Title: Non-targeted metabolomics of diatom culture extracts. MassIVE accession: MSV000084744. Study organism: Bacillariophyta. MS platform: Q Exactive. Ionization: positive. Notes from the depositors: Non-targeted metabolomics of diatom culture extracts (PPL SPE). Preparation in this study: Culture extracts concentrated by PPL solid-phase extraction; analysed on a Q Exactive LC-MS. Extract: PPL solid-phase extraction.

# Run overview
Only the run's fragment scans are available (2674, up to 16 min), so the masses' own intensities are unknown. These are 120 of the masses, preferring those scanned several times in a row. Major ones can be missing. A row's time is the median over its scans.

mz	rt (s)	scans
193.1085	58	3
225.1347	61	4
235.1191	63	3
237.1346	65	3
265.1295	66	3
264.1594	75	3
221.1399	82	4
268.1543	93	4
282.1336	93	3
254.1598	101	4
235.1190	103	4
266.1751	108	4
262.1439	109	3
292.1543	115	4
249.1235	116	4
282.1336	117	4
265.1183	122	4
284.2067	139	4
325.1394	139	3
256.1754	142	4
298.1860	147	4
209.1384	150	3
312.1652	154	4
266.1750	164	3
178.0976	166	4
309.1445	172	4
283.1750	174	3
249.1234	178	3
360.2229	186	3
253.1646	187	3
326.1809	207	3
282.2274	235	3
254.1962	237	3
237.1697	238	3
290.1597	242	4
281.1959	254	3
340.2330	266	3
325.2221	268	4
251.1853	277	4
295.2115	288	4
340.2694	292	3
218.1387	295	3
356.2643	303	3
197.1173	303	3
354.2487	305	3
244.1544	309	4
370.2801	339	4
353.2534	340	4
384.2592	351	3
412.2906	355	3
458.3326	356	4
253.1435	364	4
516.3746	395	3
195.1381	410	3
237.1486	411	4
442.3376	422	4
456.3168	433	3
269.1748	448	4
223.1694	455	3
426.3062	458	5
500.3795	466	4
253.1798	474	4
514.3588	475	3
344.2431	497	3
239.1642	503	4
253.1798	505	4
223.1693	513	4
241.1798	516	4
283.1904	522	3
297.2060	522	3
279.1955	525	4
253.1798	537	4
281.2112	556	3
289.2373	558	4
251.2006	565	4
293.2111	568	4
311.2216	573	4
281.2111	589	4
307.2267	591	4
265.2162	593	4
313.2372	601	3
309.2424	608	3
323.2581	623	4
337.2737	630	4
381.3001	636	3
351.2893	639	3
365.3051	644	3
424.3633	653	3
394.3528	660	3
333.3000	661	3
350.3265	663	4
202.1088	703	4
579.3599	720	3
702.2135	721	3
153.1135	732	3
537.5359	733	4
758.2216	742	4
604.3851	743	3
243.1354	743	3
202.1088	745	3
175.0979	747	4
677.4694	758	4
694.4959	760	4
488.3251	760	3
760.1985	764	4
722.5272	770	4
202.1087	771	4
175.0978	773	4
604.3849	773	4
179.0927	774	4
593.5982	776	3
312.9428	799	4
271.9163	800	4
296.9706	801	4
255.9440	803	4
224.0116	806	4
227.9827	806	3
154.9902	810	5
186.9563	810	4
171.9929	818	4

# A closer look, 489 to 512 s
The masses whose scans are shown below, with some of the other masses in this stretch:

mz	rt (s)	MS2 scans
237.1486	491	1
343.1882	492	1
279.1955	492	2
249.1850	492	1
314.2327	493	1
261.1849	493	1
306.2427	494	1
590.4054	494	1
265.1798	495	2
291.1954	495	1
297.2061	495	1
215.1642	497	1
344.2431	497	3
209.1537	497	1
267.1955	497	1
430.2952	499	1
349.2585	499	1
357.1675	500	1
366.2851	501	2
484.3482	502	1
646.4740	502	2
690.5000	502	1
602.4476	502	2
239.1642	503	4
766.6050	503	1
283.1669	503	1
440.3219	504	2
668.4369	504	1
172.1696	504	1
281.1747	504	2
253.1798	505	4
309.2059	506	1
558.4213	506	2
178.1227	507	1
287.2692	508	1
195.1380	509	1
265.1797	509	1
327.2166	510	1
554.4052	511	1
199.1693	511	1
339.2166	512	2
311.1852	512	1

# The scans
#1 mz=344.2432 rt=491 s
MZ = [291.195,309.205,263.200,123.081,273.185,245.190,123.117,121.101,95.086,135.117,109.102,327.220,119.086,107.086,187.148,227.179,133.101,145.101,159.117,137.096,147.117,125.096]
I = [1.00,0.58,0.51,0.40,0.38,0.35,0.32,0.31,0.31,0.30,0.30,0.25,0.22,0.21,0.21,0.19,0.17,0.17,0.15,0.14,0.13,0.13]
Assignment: Ion C18H34NO5+, likely [M+NH4]+ of C18H30O5; structure open.
Peak formulas, by exact mass:
- 245.190: C17H25O+
- 227.179: C17H23+
- 187.148: C14H19+
- 159.117: C12H15+
- 147.117: C11H15+
- 145.101: C11H13+
- 137.096: C9H13O+
- 135.117: C10H15+
- 133.101: C10H13+
- 125.096: C8H13O+
- 123.117: C9H15+
- 119.086: C9H11+
- 109.102: C8H13+
- 107.086: C8H11+
- 95.086: C7H11+

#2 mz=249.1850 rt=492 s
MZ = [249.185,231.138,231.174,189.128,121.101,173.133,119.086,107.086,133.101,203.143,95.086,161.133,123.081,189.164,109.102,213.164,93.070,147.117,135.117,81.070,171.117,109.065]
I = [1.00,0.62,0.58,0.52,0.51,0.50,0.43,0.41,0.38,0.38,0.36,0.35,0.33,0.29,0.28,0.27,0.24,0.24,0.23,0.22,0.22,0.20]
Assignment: Composition C16H25O2+; not identified further.
Peak formulas, by exact mass:
- 249.185: C16H25O2+ precursor
- 231.174: C16H23O+
- 213.164: C16H21+
- 203.143: C14H19O+
- 189.164: C14H21+
- 189.128: C13H17O+
- 173.133: C13H17+
- 171.117: C13H15+
- 161.133: C12H17+
- 147.117: C11H15+
- 135.117: C10H15+
- 133.101: C10H13+
- 119.086: C9H11+
- 109.102: C8H13+
- 109.065: C7H9O+
- 107.086: C8H11+
- 95.086: C7H11+
- 93.070: C7H9+
- 81.070: C6H9+

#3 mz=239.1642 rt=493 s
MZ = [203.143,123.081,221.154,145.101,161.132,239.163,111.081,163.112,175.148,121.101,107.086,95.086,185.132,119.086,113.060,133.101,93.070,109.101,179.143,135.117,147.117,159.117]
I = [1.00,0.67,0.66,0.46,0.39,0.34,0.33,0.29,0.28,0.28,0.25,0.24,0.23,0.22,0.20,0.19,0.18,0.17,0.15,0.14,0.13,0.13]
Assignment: Ion C14H23O3+, likely [M+H]+ of C14H22O3; structure open.
Peak formulas, by exact mass:
- 239.163: C14H23O3+ precursor
- 221.154: C14H21O2+
- 203.143: C14H19O+
- 185.132: C14H17+
- 179.143: C12H19O+
- 175.148: C13H19+
- 163.112: C11H15O+
- 161.132: C12H17+
- 159.117: C12H15+
- 147.117: C11H15+
- 145.101: C11H13+
- 135.117: C10H15+
- 133.101: C10H13+
- 119.086: C9H11+
- 113.060: C6H9O2+
- 111.081: C7H11O+
- 109.101: C8H13+
- 107.086: C8H11+
- 95.086: C7H11+
- 93.070: C7H9+

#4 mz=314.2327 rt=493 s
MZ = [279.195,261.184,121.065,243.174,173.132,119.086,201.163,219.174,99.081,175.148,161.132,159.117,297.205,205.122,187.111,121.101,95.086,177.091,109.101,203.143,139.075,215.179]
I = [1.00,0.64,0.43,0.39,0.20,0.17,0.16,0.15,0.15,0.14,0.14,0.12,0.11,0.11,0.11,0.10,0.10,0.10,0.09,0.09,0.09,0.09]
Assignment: Ion C17H32NO4+, likely [M+NH4]+ of C17H28O4; structure open.

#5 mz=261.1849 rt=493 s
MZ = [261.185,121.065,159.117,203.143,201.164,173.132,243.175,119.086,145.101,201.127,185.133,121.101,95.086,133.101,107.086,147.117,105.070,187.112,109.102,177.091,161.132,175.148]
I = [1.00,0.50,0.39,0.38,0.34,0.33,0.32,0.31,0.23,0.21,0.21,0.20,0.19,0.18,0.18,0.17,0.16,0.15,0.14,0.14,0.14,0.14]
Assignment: Comes out with scan 4, and the two masses fit one molecule, C17H28O4, as [M+NH4]+ there and [M+H-2H2O]+ here. The ion is then C17H25O2+.
Peak formulas, by exact mass:
- 261.185: C17H25O2+ precursor
- 243.175: C17H23O+
- 203.143: C14H19O+
- 201.164: C15H21+
- 201.127: C14H17O+
- 187.112: C13H15O+
- 185.133: C14H17+
- 177.091: C11H13O2+
- 175.148: C13H19+
- 173.132: C13H17+
- 161.132: C12H17+
- 159.117: C12H15+
- 147.117: C11H15+
- 145.101: C11H13+
- 133.101: C10H13+
- 121.065: C8H9O+
- 119.086: C9H11+
- 109.102: C8H13+
- 107.086: C8H11+
- 105.070: C8H9+
- 95.086: C7H11+

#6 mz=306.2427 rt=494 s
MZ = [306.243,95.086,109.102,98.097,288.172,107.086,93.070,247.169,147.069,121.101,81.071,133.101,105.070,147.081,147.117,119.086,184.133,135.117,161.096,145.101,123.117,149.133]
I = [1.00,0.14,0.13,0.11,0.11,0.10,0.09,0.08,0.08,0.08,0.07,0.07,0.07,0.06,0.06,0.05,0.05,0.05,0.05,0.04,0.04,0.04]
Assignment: Composition C19H32NO2+; not identified further.
Peak formulas, by exact mass:
- 306.243: C19H32NO2+ precursor
- 247.169: C16H23O2+
- 184.133: C10H18NO2+
- 161.096: C11H13O+
- 149.133: C11H17+
- 147.117: C11H15+
- 147.081: C10H11O+
- 147.069: C9H9NO+•
- 145.101: C11H13+
- 135.117: C10H15+
- 133.101: C10H13+
- 123.117: C9H15+
- 119.086: C9H11+
- 109.102: C8H13+
- 107.086: C8H11+
- 105.070: C8H9+
- 98.097: C6H12N+
- 95.086: C7H11+
- 93.070: C7H9+
- 81.071: C6H9+

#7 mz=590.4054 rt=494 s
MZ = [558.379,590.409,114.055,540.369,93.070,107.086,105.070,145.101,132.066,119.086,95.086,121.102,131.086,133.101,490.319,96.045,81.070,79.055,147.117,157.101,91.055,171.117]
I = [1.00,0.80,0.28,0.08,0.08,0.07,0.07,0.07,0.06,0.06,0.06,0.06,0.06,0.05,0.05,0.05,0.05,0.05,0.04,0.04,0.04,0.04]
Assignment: Ion C34H56NO7+, likely [M+H]+ of C34H55NO7; structure open.
Peak formulas, by exact mass:
- 590.409: C34H56NO7+ precursor
- 558.379: C33H52NO6+
- 540.369: C33H50NO5+
- 490.319: C28H44NO6+
- 157.101: C12H13+
- 147.117: C11H15+
- 145.101: C11H13+
- 133.101: C10H13+
- 132.066: C5H10NO3+
- 131.086: C10H11+
- 119.086: C9H11+
- 114.055: C5H8NO2+
- 107.086: C8H11+
- 105.070: C8H9+
- 96.045: C5H6NO+
- 95.086: C7H11+
- 93.070: C7H9+
- 91.055: C7H7+
- 81.070: C6H9+
- 79.055: C6H7+

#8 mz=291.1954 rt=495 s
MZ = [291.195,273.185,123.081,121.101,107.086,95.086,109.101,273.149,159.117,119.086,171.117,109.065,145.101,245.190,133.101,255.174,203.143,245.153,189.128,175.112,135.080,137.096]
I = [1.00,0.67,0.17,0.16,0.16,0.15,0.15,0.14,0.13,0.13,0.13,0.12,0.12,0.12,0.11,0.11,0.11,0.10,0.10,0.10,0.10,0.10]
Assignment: Elutes with scan 1, and the two masses fit one molecule, C18H30O5, as [M+NH4]+ there and [M+H-2H2O]+ here. That would make the ion C18H27O3+.
Peak formulas, by exact mass:
- 291.195: C18H27O3+ precursor
- 255.174: C18H23O+
- 245.190: C17H25O+
- 245.153: C16H21O2+
- 203.143: C14H19O+
- 189.128: C13H17O+
- 175.112: C12H15O+
- 171.117: C13H15+
- 159.117: C12H15+
- 145.101: C11H13+
- 137.096: C9H13O+
- 135.080: C9H11O+
- 133.101: C10H13+
- 119.086: C9H11+
- 109.101: C8H13+
- 109.065: C7H9O+
- 107.086: C8H11+
- 95.086: C7H11+

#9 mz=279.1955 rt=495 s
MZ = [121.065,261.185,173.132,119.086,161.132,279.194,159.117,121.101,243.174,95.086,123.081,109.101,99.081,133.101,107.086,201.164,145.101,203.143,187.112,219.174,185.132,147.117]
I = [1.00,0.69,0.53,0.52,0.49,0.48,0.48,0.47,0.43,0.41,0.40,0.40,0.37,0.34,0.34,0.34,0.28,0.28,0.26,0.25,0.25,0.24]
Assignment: Elutes with scan 4, and together they fit one molecule, C17H28O4, as [M+NH4]+ there and [M+H-H2O]+ here. So this ion is probably C17H27O3+.
Peak formulas, by exact mass:
- 279.194: C17H27O3+ precursor
- 243.174: C17H23O+
- 203.143: C14H19O+
- 201.164: C15H21+
- 185.132: C14H17+
- 173.132: C13H17+
- 161.132: C12H17+
- 159.117: C12H15+
- 147.117: C11H15+
- 145.101: C11H13+
- 133.101: C10H13+
- 121.065: C8H9O+
- 119.086: C9H11+
- 109.101: C8H13+
- 107.086: C8H11+
- 99.081: C6H11O+
- 95.086: C7H11+

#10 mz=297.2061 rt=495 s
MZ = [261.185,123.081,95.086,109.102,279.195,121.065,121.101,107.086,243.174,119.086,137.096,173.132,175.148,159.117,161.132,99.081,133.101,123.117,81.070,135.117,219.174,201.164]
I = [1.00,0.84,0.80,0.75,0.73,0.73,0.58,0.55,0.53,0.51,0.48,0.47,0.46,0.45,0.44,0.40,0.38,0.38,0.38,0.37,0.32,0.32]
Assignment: Elutes with scan 4, and together they fit one molecule, C17H28O4, as [M+NH4]+ there and [M+H]+ here. That would make the ion C17H29O4+.
Peak formulas, by exact mass:
- 279.195: C17H27O3+
- 261.185: C17H25O2+
- 243.174: C17H23O+
- 219.174: C15H23O+
- 201.164: C15H21+
- 175.148: C13H19+
- 161.132: C12H17+
- 159.117: C12H15+
- 137.096: C9H13O+
- 135.117: C10H15+
- 133.101: C10H13+
- 123.117: C9H15+
- 121.065: C8H9O+
- 119.086: C9H11+
- 109.102: C8H13+
- 107.086: C8H11+
- 99.081: C6H11O+
- 95.086: C7H11+
- 81.070: C6H9+

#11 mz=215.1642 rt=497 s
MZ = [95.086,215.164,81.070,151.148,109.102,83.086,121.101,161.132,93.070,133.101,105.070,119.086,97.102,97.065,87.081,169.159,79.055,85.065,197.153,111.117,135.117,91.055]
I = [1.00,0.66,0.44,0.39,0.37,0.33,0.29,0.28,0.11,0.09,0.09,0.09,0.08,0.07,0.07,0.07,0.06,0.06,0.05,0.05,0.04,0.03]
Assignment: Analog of 3-Hydroxydecanoic acid (CCCCCCCC(O)CC(=O)O); mass difference +26.0157, +C2H2. 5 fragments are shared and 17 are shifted. Likely C12H22O3, observed as [M+H]+. Suggests C2H2 more (two carbons and a double bond). The scaffold is a hypothesis.
Peak formulas, by exact mass:
- 215.164: C12H23O3+ precursor
- 161.132: C12H17+
- 135.117: C10H15+
- 133.101: C10H13+
- 119.086: C9H11+
- 111.117: C8H15+
- 109.102: C8H13+
- 105.070: C8H9+
- 97.102: C7H13+
- 97.065: C6H9O+
- 95.086: C7H11+
- 93.070: C7H9+
- 91.055: C7H7+
- 87.081: C5H11O+
- 85.065: C5H9O+
- 83.086: C6H11+
- 81.070: C6H9+
- 79.055: C6H7+

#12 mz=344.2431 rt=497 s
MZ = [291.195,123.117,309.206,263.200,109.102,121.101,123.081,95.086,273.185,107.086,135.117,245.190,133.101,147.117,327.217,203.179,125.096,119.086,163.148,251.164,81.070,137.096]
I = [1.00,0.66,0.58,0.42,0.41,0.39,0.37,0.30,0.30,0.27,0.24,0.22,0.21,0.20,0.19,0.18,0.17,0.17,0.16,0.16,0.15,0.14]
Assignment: Ion C18H34NO5+, likely [M+NH4]+ of C18H30O5; structure open.
Peak formulas, by exact mass:
- 327.217: C18H31O5+
- 251.164: C15H23O3+
- 245.190: C17H25O+
- 203.179: C15H23+
- 163.148: C12H19+
- 147.117: C11H15+
- 137.096: C9H13O+
- 135.117: C10H15+
- 133.101: C10H13+
- 125.096: C8H13O+
- 123.117: C9H15+
- 119.086: C9H11+
- 109.102: C8H13+
- 107.086: C8H11+
- 95.086: C7H11+
- 81.070: C6H9+

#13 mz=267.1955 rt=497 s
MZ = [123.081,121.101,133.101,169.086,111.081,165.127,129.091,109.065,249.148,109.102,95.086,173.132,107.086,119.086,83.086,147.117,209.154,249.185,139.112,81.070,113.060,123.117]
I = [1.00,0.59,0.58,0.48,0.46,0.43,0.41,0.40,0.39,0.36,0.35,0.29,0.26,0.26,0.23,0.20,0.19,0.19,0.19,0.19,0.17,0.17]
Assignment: Composition C16H27O3+; not identified further.
Peak formulas, by exact mass:
- 209.154: C13H21O2+
- 173.132: C13H17+
- 169.086: C9H13O3+
- 165.127: C11H17O+
- 147.117: C11H15+
- 139.112: C9H15O+
- 133.101: C10H13+
- 129.091: C7H13O2+
- 123.117: C9H15+
- 119.086: C9H11+
- 113.060: C6H9O2+
- 111.081: C7H11O+
- 109.102: C8H13+
- 109.065: C7H9O+
- 107.086: C8H11+
- 95.086: C7H11+
- 83.086: C6H11+
- 81.070: C6H9+

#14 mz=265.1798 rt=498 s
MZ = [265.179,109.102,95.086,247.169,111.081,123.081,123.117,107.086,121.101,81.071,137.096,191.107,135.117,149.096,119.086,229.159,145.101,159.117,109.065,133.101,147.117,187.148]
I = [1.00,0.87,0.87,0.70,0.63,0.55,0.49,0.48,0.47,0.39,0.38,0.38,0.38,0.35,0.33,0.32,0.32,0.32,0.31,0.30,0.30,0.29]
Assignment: Precursor loses H2O to 247.169, 2 H2O to 229.159. Fragments with one fitting formula: 159.117 C12H15+, 149.096 C10H13O+, 147.117 C11H15+, 145.101 C11H13+, 137.096 C9H13O+, 135.117 C10H15+, 133.101 C10H13+, 123.117 C9H15+, 119.086 C9H11+, 111.081 C7H11O+, 109.102 C8H13+, 109.065 C7H9O+, 107.086 C8H11+, 95.086 C7H11+, 81.071 C6H9+.

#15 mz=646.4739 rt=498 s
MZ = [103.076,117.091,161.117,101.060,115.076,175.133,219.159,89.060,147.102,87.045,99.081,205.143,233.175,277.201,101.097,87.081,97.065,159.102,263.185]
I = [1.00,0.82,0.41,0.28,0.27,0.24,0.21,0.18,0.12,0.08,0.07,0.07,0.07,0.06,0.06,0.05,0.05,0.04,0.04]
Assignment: Ion C31H68NO12+, likely [M+NH4]+ of C31H64O12; structure open.
Peak formulas, by exact mass:
- 277.201: C14H29O5+
- 233.175: C12H25O4+
- 219.159: C11H23O4+
- 175.133: C9H19O3+
- 161.117: C8H17O3+
- 147.102: C7H15O3+
- 117.091: C6H13O2+
- 115.076: C6H11O2+
- 103.076: C5H11O2+
- 101.097: C6H13O+
- 101.060: C5H9O2+
- 99.081: C6H11O+
- 97.065: C6H9O+
- 89.060: C4H9O2+
- 87.081: C5H11O+
- 87.045: C4H7O2+

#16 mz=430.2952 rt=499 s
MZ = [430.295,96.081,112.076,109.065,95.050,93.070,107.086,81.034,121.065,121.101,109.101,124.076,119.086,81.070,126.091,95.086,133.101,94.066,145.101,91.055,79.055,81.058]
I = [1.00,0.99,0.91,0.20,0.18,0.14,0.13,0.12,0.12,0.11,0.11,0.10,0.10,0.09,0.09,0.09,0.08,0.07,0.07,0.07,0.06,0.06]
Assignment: Composition C26H40NO4+; not identified further.
Peak formulas, by exact mass:
- 430.295: C26H40NO4+ precursor
- 145.101: C11H13+
- 133.101: C10H13+
- 126.091: C7H12NO+
- 124.076: C7H10NO+
- 121.065: C8H9O+
- 119.086: C9H11+
- 112.076: C6H10NO+
- 109.101: C8H13+
- 109.065: C7H9O+
- 107.086: C8H11+
- 96.081: C6H10N+
- 95.086: C7H11+
- 95.050: C6H7O+
- 94.066: C6H8N+
- 93.070: C7H9+
- 91.055: C7H7+
- 81.070: C6H9+
- 81.034: C5H5O+
- 79.055: C6H7+

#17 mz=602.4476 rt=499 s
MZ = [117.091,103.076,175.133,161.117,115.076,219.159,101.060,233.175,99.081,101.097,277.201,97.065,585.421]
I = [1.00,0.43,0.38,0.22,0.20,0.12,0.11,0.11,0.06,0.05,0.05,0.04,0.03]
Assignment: Ion C29H64NO11+, likely [M+NH4]+ of C29H60O11; structure open.
Peak formulas, by exact mass:
- 277.201: C14H29O5+
- 233.175: C12H25O4+
- 219.159: C11H23O4+
- 175.133: C9H19O3+
- 161.117: C8H17O3+
- 117.091: C6H13O2+
- 115.076: C6H11O2+
- 103.076: C5H11O2+
- 101.097: C6H13O+
- 101.060: C5H9O2+
- 99.081: C6H11O+

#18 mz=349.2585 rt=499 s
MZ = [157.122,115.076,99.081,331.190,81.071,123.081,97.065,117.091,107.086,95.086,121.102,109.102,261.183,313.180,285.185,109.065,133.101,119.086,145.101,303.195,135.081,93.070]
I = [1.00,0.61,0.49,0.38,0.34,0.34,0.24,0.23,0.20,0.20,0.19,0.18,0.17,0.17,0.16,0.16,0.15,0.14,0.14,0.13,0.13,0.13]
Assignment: Formula candidates: C18H37O6+, score 0.68. Top candidate: [M+H]+ of C18H36O6. Assuming C18H37O6+: assigned product ions: 157.122 C9H17O2+, 145.101 C11H13+, 135.081 C9H11O+, 133.101 C10H13+, 119.086 C9H11+, 117.091 C6H13O2+, 115.076 C6H11O2+, 109.102 C8H13+, 109.065 C7H9O+, 107.086 C8H11+, 99.081 C6H11O+, 97.065 C6H9O+, 95.086 C7H11+, 93.070 C7H9+, 81.071 C6H9+.

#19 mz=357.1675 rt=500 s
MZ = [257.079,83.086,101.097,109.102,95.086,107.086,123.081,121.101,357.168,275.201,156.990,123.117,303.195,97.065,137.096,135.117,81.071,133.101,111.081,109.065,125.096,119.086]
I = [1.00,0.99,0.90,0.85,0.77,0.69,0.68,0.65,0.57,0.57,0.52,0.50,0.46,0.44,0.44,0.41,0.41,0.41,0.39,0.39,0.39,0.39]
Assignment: Ion formula probably C19H26NaO5+. This ion alone may not settle the call.
Peak formulas, by exact mass:
- 357.168: C19H26NaO5+ precursor
- 257.079: C13H14NaO4+
- 137.096: C9H13O+
- 135.117: C10H15+
- 133.101: C10H13+
- 125.096: C8H13O+
- 123.117: C9H15+
- 119.086: C9H11+
- 111.081: C7H11O+
- 109.102: C8H13+
- 109.065: C7H9O+
- 107.086: C8H11+
- 101.097: C6H13O+
- 97.065: C6H9O+
- 95.086: C7H11+
- 83.086: C6H11+
- 81.071: C6H9+

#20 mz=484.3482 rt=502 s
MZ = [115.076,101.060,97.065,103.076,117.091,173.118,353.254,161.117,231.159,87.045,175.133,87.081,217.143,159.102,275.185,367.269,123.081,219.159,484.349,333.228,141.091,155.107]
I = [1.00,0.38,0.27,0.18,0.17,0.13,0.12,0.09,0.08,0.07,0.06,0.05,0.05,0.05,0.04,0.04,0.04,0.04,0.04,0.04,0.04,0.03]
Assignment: Ion C23H50NO9+, likely [M+NH4]+ of C23H46O9; structure open.
Peak formulas, by exact mass:
- 484.349: C23H50NO9+ precursor
- 353.254: C17H37O7+
- 231.159: C12H23O4+
- 175.133: C9H19O3+
- 173.118: C9H17O3+
- 161.117: C8H17O3+
- 159.102: C8H15O3+
- 117.091: C6H13O2+
- 115.076: C6H11O2+
- 103.076: C5H11O2+
- 101.060: C5H9O2+
- 97.065: C6H9O+
- 87.081: C5H11O+
- 87.045: C4H7O2+

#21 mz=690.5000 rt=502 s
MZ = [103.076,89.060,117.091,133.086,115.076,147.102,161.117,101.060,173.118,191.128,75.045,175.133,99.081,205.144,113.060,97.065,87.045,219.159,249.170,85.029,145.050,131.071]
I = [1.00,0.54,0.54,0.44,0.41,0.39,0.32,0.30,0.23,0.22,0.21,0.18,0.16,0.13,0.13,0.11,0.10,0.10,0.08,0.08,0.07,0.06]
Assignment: Ion C33H72NO13+, likely [M+NH4]+ of C33H68O13; structure open.
Peak formulas, by exact mass:
- 249.170: C12H25O5+
- 219.159: C11H23O4+
- 205.144: C10H21O4+
- 191.128: C9H19O4+
- 175.133: C9H19O3+
- 173.118: C9H17O3+
- 161.117: C8H17O3+
- 147.102: C7H15O3+
- 145.050: C6H9O4+
- 133.086: C6H13O3+
- 131.071: C6H11O3+
- 117.091: C6H13O2+
- 115.076: C6H11O2+
- 113.060: C6H9O2+
- 103.076: C5H11O2+
- 101.060: C5H9O2+
- 99.081: C6H11O+
- 97.065: C6H9O+
- 89.060: C4H9O2+
- 87.045: C4H7O2+
- 85.029: C4H5O2+
- 75.045: C3H7O2+

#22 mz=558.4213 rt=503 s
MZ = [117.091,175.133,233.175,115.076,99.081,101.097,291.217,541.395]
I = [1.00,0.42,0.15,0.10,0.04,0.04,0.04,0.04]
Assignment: Tentatively PPG (9), CC(O)COC(C)COC(C)COC(C)COC(C)COC(C)COC(C)COC(C)COC(C)CO (C27H56O10, [M+NH4]+).
Peak formulas, by exact mass:
- 233.175: C12H25O4+
- 175.133: C9H19O3+
- 117.091: C6H13O2+
- 115.076: C6H11O2+
- 101.097: C6H13O+
- 99.081: C6H11O+
Candidates for C27H56O10 [M+NH4]+, with the chance of each:
- PPG (9), CC(O)COC(C)COC(C)COC(C)COC(C)COC(C)COC(C)COC(C)COC(C)CO: 0.67
- something else: 0.33

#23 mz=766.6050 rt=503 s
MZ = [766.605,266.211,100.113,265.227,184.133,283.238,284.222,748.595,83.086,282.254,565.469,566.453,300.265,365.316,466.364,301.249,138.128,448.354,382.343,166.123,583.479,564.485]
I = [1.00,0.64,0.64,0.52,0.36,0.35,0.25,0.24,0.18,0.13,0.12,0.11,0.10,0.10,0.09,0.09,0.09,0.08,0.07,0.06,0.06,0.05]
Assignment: Fragments with one fitting formula: 166.123 C10H16NO+, 138.128 C9H16N+, 100.113 C6H14N+, 83.086 C6H11+.

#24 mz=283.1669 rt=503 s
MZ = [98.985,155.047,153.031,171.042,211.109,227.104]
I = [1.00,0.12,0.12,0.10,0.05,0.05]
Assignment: Composition C17H24NaO2+; not identified further. This ion alone may not settle the call.
Peak formulas, by exact mass:
- 227.104: C13H16NaO2+
- 211.109: C13H16NaO+
- 171.042: C9H8NaO2+
- 155.047: C9H8NaO+
- 153.031: C9H6NaO+

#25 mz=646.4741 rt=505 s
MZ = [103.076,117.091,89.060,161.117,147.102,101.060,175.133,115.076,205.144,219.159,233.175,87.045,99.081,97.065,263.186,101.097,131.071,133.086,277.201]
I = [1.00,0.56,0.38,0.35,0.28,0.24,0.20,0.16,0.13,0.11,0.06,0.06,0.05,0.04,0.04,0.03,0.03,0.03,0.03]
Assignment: Ion C31H68NO12+, likely [M+NH4]+ of C31H64O12; structure open.
Peak formulas, by exact mass:
- 263.186: C13H27O5+
- 233.175: C12H25O4+
- 219.159: C11H23O4+
- 205.144: C10H21O4+
- 175.133: C9H19O3+
- 161.117: C8H17O3+
- 147.102: C7H15O3+
- 117.091: C6H13O2+
- 115.076: C6H11O2+
- 103.076: C5H11O2+
- 101.060: C5H9O2+
- 99.081: C6H11O+
- 97.065: C6H9O+
- 89.060: C4H9O2+
- 87.045: C4H7O2+

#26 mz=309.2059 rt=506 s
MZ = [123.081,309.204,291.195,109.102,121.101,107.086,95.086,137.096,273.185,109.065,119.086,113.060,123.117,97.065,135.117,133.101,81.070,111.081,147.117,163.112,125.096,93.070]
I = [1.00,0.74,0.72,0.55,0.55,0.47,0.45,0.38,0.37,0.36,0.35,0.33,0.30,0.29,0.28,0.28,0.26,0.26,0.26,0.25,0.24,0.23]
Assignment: Precursor loses H2O to 291.195, 2 H2O to 273.185. Fragments with one fitting formula: 147.117 C11H15+, 137.096 C9H13O+, 135.117 C10H15+, 133.101 C10H13+, 125.096 C8H13O+, 123.117 C9H15+, 119.086 C9H11+, 113.060 C6H9O2+, 111.081 C7H11O+, 109.102 C8H13+, 109.065 C7H9O+, 107.086 C8H11+, 97.065 C6H9O+, 95.086 C7H11+, 93.070 C7H9+, 81.070 C6H9+.

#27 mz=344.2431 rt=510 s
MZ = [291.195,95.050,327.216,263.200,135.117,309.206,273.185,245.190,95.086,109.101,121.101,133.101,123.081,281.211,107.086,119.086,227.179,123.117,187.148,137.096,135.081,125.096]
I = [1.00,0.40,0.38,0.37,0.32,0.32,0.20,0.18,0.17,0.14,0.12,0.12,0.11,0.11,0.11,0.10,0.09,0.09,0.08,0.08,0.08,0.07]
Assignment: Ion C18H34NO5+, likely [M+NH4]+ of C18H30O5; structure open.
Peak formulas, by exact mass:
- 263.200: C17H27O2+
- 245.190: C17H25O+
- 227.179: C17H23+
- 187.148: C14H19+
- 137.096: C9H13O+
- 135.117: C10H15+
- 135.081: C9H11O+
- 133.101: C10H13+
- 125.096: C8H13O+
- 123.117: C9H15+
- 119.086: C9H11+
- 109.101: C8H13+
- 107.086: C8H11+
- 95.086: C7H11+
- 95.050: C6H7O+

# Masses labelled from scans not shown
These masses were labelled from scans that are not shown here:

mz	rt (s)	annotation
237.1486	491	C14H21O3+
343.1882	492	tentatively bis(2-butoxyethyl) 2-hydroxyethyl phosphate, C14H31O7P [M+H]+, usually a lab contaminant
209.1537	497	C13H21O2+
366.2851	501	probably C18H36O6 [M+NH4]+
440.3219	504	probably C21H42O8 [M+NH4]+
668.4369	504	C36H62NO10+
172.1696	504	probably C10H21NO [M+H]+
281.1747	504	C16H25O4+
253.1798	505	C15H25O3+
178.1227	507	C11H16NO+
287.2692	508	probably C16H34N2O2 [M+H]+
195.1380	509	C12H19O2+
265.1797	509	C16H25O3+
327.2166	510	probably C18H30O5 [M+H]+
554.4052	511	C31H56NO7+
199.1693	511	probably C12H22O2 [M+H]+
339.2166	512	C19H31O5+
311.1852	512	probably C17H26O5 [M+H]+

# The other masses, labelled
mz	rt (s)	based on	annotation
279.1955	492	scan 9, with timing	probably [M+H-H2O]+ of the molecule that gives 314.2327 (C17H28O4)
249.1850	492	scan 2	C16H25O2+
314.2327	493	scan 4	probably C17H28O4 [M+NH4]+
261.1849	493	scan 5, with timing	probably [M+H-2H2O]+ of the molecule that gives 314.2327 (C17H28O4)
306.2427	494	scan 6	C19H32NO2+
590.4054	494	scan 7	probably C34H55NO7 [M+H]+
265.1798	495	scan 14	unlabelled
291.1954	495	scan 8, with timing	probably [M+H-2H2O]+ of the molecule that gives 344.2431 (C18H30O5)
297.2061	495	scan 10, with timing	probably [M+H]+ of the molecule that gives 314.2327 (C17H28O4)
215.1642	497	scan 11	probably C12H22O3 [M+H]+
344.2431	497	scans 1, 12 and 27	probably C18H30O5 [M+NH4]+
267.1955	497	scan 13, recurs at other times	C16H27O3+ (perhaps background, or a peak's tail)
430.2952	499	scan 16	C26H40NO4+
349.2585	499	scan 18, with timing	probably [M+H]+ of the molecule that gives 366.2851 (C18H36O6)
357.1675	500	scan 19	tentatively C19H26NaO5+
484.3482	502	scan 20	probably C23H46O9 [M+NH4]+
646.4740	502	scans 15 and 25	probably C31H64O12 [M+NH4]+
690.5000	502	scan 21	probably C33H68O13 [M+NH4]+
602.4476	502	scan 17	probably C29H60O11 [M+NH4]+
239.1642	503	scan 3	probably C14H22O3 [M+H]+
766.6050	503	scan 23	unlabelled
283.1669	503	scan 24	probably C17H24NaO2+
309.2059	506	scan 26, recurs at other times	unlabelled (perhaps background, or a peak's tail)
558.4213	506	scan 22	tentatively PPG (9), C27H56O10 [M+NH4]+, usually a lab contaminant

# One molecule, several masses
- At 493 s, 4 masses probably come from one molecule, C17H28O4: 314.2327 [M+NH4]+, 297.2061 [M+H]+, 279.1955 [M+H-H2O]+ and 261.1849 [M+H-2H2O]+.
- At 497 s, 2 masses probably come from one molecule, C18H30O5: 344.2431 [M+NH4]+ and 291.1954 [M+H-2H2O]+.
- At 501 s, 2 masses probably come from one molecule, C18H36O6: 366.2851 [M+NH4]+ and 349.2585 [M+H]+.